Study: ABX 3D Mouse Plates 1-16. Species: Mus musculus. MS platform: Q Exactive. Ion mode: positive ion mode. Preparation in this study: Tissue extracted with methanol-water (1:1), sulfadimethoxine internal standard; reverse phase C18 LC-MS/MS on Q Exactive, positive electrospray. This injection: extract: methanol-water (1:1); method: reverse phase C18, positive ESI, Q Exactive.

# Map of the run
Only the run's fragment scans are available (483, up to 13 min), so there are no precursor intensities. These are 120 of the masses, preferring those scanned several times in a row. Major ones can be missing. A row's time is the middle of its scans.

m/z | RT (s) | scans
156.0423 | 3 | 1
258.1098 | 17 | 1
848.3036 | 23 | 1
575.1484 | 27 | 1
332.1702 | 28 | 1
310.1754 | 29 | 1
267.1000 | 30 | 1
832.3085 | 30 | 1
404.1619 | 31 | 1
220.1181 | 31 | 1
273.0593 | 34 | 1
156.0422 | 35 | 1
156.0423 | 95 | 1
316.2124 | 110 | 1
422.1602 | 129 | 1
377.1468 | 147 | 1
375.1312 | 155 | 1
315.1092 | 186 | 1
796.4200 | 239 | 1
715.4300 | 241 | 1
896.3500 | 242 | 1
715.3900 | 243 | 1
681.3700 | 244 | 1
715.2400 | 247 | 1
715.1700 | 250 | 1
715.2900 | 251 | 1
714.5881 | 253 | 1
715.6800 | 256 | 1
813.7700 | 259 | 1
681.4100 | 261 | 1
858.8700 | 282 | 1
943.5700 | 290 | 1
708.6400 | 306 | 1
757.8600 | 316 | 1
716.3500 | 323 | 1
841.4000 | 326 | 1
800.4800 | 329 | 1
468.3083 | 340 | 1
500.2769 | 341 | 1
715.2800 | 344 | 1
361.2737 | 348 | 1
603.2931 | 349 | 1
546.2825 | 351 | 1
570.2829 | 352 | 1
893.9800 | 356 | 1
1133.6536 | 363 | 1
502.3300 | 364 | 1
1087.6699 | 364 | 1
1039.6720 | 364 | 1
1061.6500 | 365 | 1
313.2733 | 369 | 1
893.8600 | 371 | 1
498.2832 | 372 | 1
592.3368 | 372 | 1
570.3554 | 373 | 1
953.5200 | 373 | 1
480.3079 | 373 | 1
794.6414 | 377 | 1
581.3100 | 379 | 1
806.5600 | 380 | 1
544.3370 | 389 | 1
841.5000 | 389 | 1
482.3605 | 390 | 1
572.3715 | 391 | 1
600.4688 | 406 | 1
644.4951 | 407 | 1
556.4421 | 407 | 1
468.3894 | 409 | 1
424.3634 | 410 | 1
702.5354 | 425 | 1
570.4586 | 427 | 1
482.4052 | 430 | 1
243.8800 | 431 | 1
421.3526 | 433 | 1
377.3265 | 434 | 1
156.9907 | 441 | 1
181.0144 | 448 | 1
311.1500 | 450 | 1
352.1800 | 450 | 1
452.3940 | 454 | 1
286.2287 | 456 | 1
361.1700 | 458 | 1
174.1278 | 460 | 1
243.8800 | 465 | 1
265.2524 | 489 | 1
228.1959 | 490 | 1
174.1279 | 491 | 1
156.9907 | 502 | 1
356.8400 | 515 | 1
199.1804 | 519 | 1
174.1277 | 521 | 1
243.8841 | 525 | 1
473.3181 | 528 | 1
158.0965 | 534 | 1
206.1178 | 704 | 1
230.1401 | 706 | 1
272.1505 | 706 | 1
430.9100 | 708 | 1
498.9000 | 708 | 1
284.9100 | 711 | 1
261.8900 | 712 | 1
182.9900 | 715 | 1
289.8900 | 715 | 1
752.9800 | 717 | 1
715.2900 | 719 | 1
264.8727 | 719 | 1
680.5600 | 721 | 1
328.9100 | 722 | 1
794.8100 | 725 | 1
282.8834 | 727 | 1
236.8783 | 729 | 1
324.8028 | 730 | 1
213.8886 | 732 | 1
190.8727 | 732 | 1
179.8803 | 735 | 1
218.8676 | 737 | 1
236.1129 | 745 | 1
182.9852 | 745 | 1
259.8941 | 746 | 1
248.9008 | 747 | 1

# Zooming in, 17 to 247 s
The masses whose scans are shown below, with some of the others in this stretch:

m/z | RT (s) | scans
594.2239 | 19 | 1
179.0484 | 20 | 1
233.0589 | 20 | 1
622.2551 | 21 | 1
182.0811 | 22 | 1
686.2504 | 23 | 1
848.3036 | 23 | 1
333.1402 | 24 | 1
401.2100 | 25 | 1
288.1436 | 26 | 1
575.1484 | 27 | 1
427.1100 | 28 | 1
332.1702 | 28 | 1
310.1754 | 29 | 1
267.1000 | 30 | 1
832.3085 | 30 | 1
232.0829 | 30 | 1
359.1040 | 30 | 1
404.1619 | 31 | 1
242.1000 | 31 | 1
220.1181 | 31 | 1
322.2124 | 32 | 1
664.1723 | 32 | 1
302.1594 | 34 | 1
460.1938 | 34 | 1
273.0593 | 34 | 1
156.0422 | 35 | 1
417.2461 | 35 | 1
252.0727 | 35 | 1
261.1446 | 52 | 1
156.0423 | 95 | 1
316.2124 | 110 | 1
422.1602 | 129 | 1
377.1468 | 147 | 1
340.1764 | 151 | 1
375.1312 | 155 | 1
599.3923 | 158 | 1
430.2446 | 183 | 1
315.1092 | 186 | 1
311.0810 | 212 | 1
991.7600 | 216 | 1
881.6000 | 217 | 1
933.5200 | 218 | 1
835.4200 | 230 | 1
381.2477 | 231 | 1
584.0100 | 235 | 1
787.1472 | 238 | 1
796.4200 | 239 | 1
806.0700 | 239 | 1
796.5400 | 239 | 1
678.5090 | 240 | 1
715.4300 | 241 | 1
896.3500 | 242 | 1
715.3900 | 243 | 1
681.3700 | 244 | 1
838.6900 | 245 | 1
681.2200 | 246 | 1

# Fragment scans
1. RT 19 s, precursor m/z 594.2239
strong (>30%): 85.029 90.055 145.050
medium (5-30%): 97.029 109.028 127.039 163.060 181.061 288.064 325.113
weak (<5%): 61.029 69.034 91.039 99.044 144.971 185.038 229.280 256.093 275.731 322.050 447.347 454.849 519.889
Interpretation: Composition C21H40NO18+; not identified further. Confidence 0.93.
Annotated peaks: 325.113: C12H21O10+; 288.064: C15H12O6+•; 163.060: C6H11O5+; 145.050: C6H9O4+; 127.039: C6H7O3+; 109.028: C6H5O2+; 97.029: C5H5O2+; 91.039: C3H7O3+; 85.029: C4H5O2+; 69.034: C4H5O+

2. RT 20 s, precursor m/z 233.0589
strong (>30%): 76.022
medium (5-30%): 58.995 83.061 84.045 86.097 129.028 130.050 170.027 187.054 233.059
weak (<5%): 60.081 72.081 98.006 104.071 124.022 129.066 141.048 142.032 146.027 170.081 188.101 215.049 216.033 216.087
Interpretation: Composition C8H13N2O4S+; not identified further. Confidence 1.00.
Annotated peaks: 233.059: C8H13N2O4S+ precursor; 187.054: C7H11N2O2S+; 170.027: C7H8NO2S+; 130.050: C5H8NO3+; 86.097: C5H12N+; 84.045: C4H6NO+; 83.061: C4H7N2+; 76.022: C2H6NS+; 58.995: C2H3S+

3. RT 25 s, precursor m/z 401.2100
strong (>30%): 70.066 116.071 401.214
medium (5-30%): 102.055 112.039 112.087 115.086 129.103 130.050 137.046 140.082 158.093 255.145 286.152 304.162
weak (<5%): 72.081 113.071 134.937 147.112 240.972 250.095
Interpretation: Low-mass fragments fit 140.082 C6H10N3O+, 130.050 C5H8NO3+, 129.103 C6H13N2O+, 116.071 C5H10NO2+, 115.086 C5H11N2O+, 113.071 C5H9N2O+, 112.039 C5H6NO2+, 102.055 C4H8NO2+, 72.081 C4H10N+, 70.066 C4H8N+.

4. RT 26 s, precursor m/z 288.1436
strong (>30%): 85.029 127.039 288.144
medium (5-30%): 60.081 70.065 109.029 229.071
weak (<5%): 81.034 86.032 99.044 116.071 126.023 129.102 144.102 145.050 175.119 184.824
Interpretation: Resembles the [M]+ spectrum of CAR 5:1 (m/z 244.1543); the precursor differs by +CO2. That gives C13H22NO6+. Reads as a carboxyl group added. The formula is firmer than the structure.
Annotated peaks: 288.144: C13H22NO6+ precursor; 229.071: C10H13O6+; 145.050: C6H9O4+; 144.102: C7H14NO2+; 127.039: C6H7O3+; 99.044: C5H7O2+; 85.029: C4H5O2+; 60.081: C3H10N+

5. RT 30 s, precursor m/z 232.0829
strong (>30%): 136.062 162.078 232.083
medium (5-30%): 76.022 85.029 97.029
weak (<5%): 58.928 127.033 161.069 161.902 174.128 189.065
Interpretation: Composition C10H10N5O2+; not identified further. Confidence 0.98.
Annotated peaks: 232.083: C10H10N5O2+ precursor; 162.078: C7H8N5+; 136.062: C5H6N5+; 97.029: C5H5O2+; 85.029: C4H5O2+

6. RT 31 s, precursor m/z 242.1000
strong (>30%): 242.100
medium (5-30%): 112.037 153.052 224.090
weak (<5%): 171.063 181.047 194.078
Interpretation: [M+Na]+, C9H17NO5, CC(C)(CO)C(O)C(=O)NCCC(=O)O, pantothenic acid [level 2] Isomers are not excluded.
Annotated peaks: 242.100: C9H17NNaO5+ precursor; 224.090: C9H15NNaO4+; 194.078: C8H13NNaO3+; 171.063: C6H12NaO4+; 153.052: C6H10NaO3+; 112.037: C3H7NNaO2+

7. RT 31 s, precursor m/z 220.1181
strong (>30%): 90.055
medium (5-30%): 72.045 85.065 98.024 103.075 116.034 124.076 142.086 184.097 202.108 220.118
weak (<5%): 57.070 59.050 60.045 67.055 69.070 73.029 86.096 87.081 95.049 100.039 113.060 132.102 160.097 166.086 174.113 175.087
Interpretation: Comes out with scan 6, and together they fit one molecule, C9H17NO5, as [M+Na]+ there and [M+H]+ here. C9H17NO5, seen as [M+H]+. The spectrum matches pantothenic acid, CC(C)(CO)C(O)C(=O)NCCC(=O)O (MSI level 2). Stereochemistry is not determined.
Annotated peaks: 220.118: C9H18NO5+ precursor; 202.108: C9H16NO4+; 184.097: C9H14NO3+; 174.113: C8H16NO3+; 166.086: C9H12NO2+; 160.097: C7H14NO3+; 142.086: C7H12NO2+; 124.076: C7H10NO+; 116.034: C4H6NO3+; 113.060: C6H9O2+; 103.075: C5H11O2+; 100.039: C4H6NO2+; 98.024: C4H4NO2+; 95.049: C6H7O+; 90.055: C3H8NO2+; 87.081: C5H11O+; 86.096: C5H12N+; 85.065: C5H9O+; 73.029: C3H5O2+; 72.045: C3H6NO+; 69.070: C5H9+; 67.055: C5H7+; 59.050: C3H7O+; 57.070: C4H9+

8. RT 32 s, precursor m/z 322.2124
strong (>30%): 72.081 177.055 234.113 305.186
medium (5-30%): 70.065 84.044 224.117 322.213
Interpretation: Ion C17H28N3O3+, likely [M+H]+ of C17H27N3O3; structure open. Confidence 0.98.
Annotated peaks: 322.213: C17H28N3O3+ precursor; 305.186: C17H25N2O3+; 234.113: C13H16NO3+; 177.055: C10H9O3+; 84.044: C4H6NO+; 72.081: C4H10N+; 70.065: C4H8N+
Ranked candidates for C17H27N3O3 [M+H]+: COc1cc(C=CC(=O)NCCCNCCCCN)ccc1O (in silico) 18%; COc1cc(C=CC(=O)NCCCCNCCCN)ccc1O 16%; other 66%

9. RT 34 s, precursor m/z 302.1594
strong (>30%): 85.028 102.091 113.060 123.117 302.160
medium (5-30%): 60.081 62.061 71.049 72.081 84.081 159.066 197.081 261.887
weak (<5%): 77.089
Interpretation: [M+H]+ of CAR 7:2;O2, C14H23NO6 (rule-based lipid annotation). Only the carbons, unsaturation and extra oxygens of the chain are known.
Annotated peaks: 302.160: C14H24NO6+ precursor; 197.081: C10H13O4+; 159.066: C7H11O4+; 123.117: C9H15+; 113.060: C6H9O2+; 102.091: C5H12NO+; 85.028: C4H5O2+; 84.081: C5H10N+; 72.081: C4H10N+; 71.049: C4H7O+; 62.061: C2H8NO+; 60.081: C3H10N+

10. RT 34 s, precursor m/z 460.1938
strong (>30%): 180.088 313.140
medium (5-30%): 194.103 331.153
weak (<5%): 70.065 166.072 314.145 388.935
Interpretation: 5-methyltetrahydrofolic acid, CN1c2c(nc(N)[nH]c2=O)NCC1CNc1ccc(C(=O)NC(CCC(=O)O)C(=O)O)cc1; C20H25N7O6, [M+H]+. No standard was run. Confidence 0.95.
Annotated peaks: 180.088: C7H10N5O+
Ranked candidates for C20H25N7O6 [M+H]+: 5-methyltetrahydrofolic acid, CN1c2c(nc(N)[nH]c2=O)NCC1CNc1ccc(C(=O)NC(CCC(=O)O)C(=O)O)cc1 95%; other 5%

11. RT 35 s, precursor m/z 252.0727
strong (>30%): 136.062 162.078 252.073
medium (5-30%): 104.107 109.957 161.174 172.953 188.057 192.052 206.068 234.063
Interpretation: Composition C9H10N5O4+; not identified further. Confidence 1.00.
Annotated peaks: 252.073: C9H10N5O4+ precursor; 234.063: C9H8N5O3+; 206.068: C8H8N5O2+; 192.052: C7H6N5O2+; 188.057: C8H6N5O+; 162.078: C7H8N5+; 136.062: C5H6N5+

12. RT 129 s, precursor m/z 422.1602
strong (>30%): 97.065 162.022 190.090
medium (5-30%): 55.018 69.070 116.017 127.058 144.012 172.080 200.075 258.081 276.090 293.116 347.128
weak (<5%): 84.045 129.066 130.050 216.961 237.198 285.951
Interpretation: Ion C16H28N3O8S+, likely [M+H]+ of C16H27N3O8S; structure open. Confidence 0.93.
Annotated peaks: 347.128: C14H23N2O6S+; 293.116: C11H21N2O5S+; 276.090: C11H18NO5S+; 258.081: C11H16NO4S+; 200.075: C9H14NO2S+; 190.090: C8H16NO2S+; 172.080: C8H14NOS+; 162.022: C5H8NO3S+; 144.012: C5H6NO2S+; 129.066: C5H9N2O2+; 127.058: C7H11S+; 116.017: C4H6NOS+; 97.065: C6H9O+; 84.045: C4H6NO+; 69.070: C5H9+; 55.018: C3H3O+
Ranked candidates for C16H27N3O8S [M+H]+: CCCC(CC(=O)O)SCC(NC(=O)CCC(N)C(=O)O)C(=O)NCC(=O)O (in silico) 11%; CCC(O)C(CC=O)SCC(NC(=O)CCC(N)C(=O)O)C(=O)NCC(=O)O (in silico) 3%; other 86%

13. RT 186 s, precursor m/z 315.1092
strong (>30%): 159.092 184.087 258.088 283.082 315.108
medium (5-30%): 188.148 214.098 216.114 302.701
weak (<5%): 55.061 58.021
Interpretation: Ion C15H15N4O4+, likely [M+H]+ of C15H14N4O4; structure open. Confidence 0.96.
Annotated peaks: 315.108: C15H15N4O4+ precursor; 283.082: C14H11N4O3+; 258.088: C13H12N3O3+; 216.114: C12H14N3O+; 214.098: C12H12N3O+; 184.087: C11H10N3+; 159.092: C10H11N2+

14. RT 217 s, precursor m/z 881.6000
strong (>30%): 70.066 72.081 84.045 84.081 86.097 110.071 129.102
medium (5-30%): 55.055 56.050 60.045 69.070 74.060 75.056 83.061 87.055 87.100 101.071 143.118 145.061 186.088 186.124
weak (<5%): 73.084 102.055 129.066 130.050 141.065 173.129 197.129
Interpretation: Low-mass fragments fit 145.061 C5H9N2O3+, 143.118 C7H15N2O+, 129.102 C6H13N2O+, 101.071 C4H9N2O+, 87.055 C3H7N2O+, 86.097 C5H12N+, 84.081 C5H10N+, 84.045 C4H6NO+, 83.061 C4H7N2+, 75.056 C2H7N2O+, 74.060 C3H8NO+, 72.081 C4H10N+, 70.066 C4H8N+, 69.070 C5H9+, 60.045 C2H6NO+, 56.050 C3H6N+, 55.055 C4H7+.

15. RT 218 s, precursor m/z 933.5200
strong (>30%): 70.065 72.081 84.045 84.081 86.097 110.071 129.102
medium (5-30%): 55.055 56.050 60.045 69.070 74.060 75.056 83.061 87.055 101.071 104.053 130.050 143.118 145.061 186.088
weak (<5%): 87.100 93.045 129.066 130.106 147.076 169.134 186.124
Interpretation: Low-mass fragments fit 145.061 C5H9N2O3+, 143.118 C7H15N2O+, 130.050 C5H8NO3+, 101.071 C4H9N2O+, 87.055 C3H7N2O+, 86.097 C5H12N+, 84.081 C5H10N+, 84.045 C4H6NO+, 83.061 C4H7N2+, 75.056 C2H7N2O+, 74.060 C3H8NO+, 72.081 C4H10N+, 70.065 C4H8N+, 69.070 C5H9+, 60.045 C2H6NO+, 56.050 C3H6N+, 55.055 C4H7+.

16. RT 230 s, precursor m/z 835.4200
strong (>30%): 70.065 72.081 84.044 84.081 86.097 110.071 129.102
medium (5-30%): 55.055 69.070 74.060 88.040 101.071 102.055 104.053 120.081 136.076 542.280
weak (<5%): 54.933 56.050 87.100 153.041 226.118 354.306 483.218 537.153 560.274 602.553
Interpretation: Low-mass fragments fit 136.076 C8H10NO+, 129.102 C6H13N2O+, 120.081 C8H10N+, 102.055 C4H8NO2+, 101.071 C4H9N2O+, 88.040 C3H6NO2+, 86.097 C5H12N+, 84.081 C5H10N+, 84.044 C4H6NO+, 74.060 C3H8NO+, 72.081 C4H10N+, 70.065 C4H8N+, 69.070 C5H9+, 55.055 C4H7+.

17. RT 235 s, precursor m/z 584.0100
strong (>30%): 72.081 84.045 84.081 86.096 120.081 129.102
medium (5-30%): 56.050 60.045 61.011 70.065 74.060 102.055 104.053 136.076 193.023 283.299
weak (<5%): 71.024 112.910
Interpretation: Low-mass fragments fit 136.076 C8H10NO+, 120.081 C8H10N+, 102.055 C4H8NO2+, 86.096 C5H12N+, 84.081 C5H10N+, 84.045 C4H6NO+, 74.060 C3H8NO+, 72.081 C4H10N+, 70.065 C4H8N+, 60.045 C2H6NO+, 56.050 C3H6N+.

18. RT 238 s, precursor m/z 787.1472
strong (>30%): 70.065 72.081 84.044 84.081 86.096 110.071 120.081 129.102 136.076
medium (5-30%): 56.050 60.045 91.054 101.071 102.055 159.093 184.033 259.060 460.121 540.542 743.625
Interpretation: Low-mass fragments fit 129.102 C6H13N2O+, 120.081 C8H10N+, 110.071 C5H8N3+, 102.055 C4H8NO2+, 101.071 C4H9N2O+, 91.054 C7H7+, 86.096 C5H12N+, 84.081 C5H10N+, 84.044 C4H6NO+, 72.081 C4H10N+, 70.065 C4H8N+, 60.045 C2H6NO+, 56.050 C3H6N+.

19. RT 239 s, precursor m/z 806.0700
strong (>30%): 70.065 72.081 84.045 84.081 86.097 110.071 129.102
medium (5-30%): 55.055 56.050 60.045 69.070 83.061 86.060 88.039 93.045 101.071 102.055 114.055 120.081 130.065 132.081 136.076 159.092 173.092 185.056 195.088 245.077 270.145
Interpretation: Low-mass fragments fit 173.092 C7H13N2O3+, 159.092 C10H11N2+, 136.076 C8H10NO+, 132.081 C9H10N+, 130.065 C9H8N+, 120.081 C8H10N+, 114.055 C5H8NO2+, 110.071 C5H8N3+, 102.055 C4H8NO2+, 101.071 C4H9N2O+, 93.045 C5H5N2+, 88.039 C3H6NO2+, 86.097 C5H12N+, 86.060 C4H8NO+, 84.081 C5H10N+, 84.045 C4H6NO+, 83.061 C4H7N2+, 72.081 C4H10N+, 70.065 C4H8N+, 69.070 C5H9+, 60.045 C2H6NO+, 56.050 C3H6N+, 55.055 C4H7+.

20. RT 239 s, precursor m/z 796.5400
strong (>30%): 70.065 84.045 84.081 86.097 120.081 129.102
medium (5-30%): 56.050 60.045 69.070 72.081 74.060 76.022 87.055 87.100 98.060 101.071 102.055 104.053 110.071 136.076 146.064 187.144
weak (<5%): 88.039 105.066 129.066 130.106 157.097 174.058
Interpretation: Low-mass fragments fit 136.076 C8H10NO+, 120.081 C8H10N+, 102.055 C4H8NO2+, 101.071 C4H9N2O+, 87.055 C3H7N2O+, 86.097 C5H12N+, 84.081 C5H10N+, 84.045 C4H6NO+, 74.060 C3H8NO+, 72.081 C4H10N+, 70.065 C4H8N+, 69.070 C5H9+, 60.045 C2H6NO+, 56.050 C3H6N+.

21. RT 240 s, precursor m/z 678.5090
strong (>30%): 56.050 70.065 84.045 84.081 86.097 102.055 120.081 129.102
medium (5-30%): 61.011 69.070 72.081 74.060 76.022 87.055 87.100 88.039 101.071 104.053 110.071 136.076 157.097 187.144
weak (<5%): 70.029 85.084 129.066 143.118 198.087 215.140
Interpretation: Low-mass fragments fit 120.081 C8H10N+, 102.055 C4H8NO2+, 101.071 C4H9N2O+, 88.039 C3H6NO2+, 87.055 C3H7N2O+, 86.097 C5H12N+, 84.081 C5H10N+, 84.045 C4H6NO+, 74.060 C3H8NO+, 72.081 C4H10N+, 70.065 C4H8N+, 69.070 C5H9+, 56.050 C3H6N+.

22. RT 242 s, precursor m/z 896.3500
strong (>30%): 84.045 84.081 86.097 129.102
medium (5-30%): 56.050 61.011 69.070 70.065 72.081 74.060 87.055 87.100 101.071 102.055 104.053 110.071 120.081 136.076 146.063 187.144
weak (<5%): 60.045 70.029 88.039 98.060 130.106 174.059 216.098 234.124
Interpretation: Low-mass fragments fit 136.076 C8H10NO+, 129.102 C6H13N2O+, 120.081 C8H10N+, 102.055 C4H8NO2+, 101.071 C4H9N2O+, 87.055 C3H7N2O+, 86.097 C5H12N+, 84.081 C5H10N+, 84.045 C4H6NO+, 74.060 C3H8NO+, 72.081 C4H10N+, 70.065 C4H8N+, 69.070 C5H9+, 56.050 C3H6N+.

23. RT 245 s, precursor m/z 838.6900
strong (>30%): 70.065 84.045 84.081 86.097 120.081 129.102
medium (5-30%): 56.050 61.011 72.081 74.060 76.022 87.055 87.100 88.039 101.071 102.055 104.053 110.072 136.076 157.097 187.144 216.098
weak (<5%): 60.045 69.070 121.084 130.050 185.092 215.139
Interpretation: Low-mass fragments fit 120.081 C8H10N+, 102.055 C4H8NO2+, 101.071 C4H9N2O+, 88.039 C3H6NO2+, 87.055 C3H7N2O+, 86.097 C5H12N+, 84.081 C5H10N+, 84.045 C4H6NO+, 74.060 C3H8NO+, 72.081 C4H10N+, 70.065 C4H8N+, 56.050 C3H6N+.

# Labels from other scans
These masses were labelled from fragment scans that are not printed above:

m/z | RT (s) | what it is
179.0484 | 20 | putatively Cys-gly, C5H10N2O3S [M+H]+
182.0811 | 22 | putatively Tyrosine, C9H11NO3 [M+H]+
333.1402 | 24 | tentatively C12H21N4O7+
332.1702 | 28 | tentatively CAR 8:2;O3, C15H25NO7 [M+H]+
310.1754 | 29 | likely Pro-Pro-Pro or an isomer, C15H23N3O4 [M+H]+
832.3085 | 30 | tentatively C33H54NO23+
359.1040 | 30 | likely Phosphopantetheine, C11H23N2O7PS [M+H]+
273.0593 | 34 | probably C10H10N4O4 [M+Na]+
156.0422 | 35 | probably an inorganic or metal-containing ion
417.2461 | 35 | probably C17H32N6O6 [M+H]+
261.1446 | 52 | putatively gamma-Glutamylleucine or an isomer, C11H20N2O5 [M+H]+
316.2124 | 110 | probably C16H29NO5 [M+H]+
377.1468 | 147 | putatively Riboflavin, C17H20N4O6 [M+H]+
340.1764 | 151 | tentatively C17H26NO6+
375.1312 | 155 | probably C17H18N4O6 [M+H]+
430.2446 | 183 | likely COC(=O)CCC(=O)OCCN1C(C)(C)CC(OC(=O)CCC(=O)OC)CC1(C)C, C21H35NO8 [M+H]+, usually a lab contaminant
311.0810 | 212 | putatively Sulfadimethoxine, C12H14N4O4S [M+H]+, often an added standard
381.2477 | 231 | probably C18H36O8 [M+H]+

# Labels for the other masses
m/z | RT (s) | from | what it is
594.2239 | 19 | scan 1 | C21H40NO18+
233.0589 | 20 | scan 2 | C8H13N2O4S+
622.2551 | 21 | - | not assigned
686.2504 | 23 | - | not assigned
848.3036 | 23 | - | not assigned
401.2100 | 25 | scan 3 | not assigned
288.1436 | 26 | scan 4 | C13H22NO6+
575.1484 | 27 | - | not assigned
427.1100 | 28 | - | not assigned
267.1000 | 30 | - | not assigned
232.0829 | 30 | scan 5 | C10H10N5O2+
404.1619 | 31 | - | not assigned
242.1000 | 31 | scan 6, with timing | probably [M+Na]+ of the molecule that gives 220.1181 (putatively pantothenic acid)
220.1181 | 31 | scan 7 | putatively pantothenic acid, C9H17NO5 [M+H]+
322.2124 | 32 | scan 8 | probably C17H27N3O3 [M+H]+
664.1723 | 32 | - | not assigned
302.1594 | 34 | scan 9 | CAR 7:2;O2, C14H23NO6 [M+H]+
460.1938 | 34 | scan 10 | 5-methyltetrahydrofolic acid, C20H25N7O6 [M+H]+
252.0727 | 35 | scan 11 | C9H10N5O4+
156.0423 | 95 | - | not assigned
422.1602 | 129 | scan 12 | probably C16H27N3O8S [M+H]+
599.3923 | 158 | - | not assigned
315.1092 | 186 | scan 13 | probably C15H14N4O4 [M+H]+
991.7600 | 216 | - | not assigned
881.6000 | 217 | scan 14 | not assigned
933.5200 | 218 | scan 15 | not assigned
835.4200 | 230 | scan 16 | not assigned
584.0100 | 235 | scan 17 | not assigned
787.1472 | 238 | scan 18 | not assigned
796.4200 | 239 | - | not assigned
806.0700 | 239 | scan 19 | not assigned
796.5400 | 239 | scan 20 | not assigned
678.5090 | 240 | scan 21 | not assigned
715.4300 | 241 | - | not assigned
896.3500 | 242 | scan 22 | not assigned
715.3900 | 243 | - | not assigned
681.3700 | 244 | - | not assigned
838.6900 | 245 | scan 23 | not assigned
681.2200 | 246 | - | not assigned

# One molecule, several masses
- At 31 s, 2 masses probably come from one molecule, putatively pantothenic acid (C9H17NO5): 220.1181 [M+H]+ and 242.1000 [M+Na]+.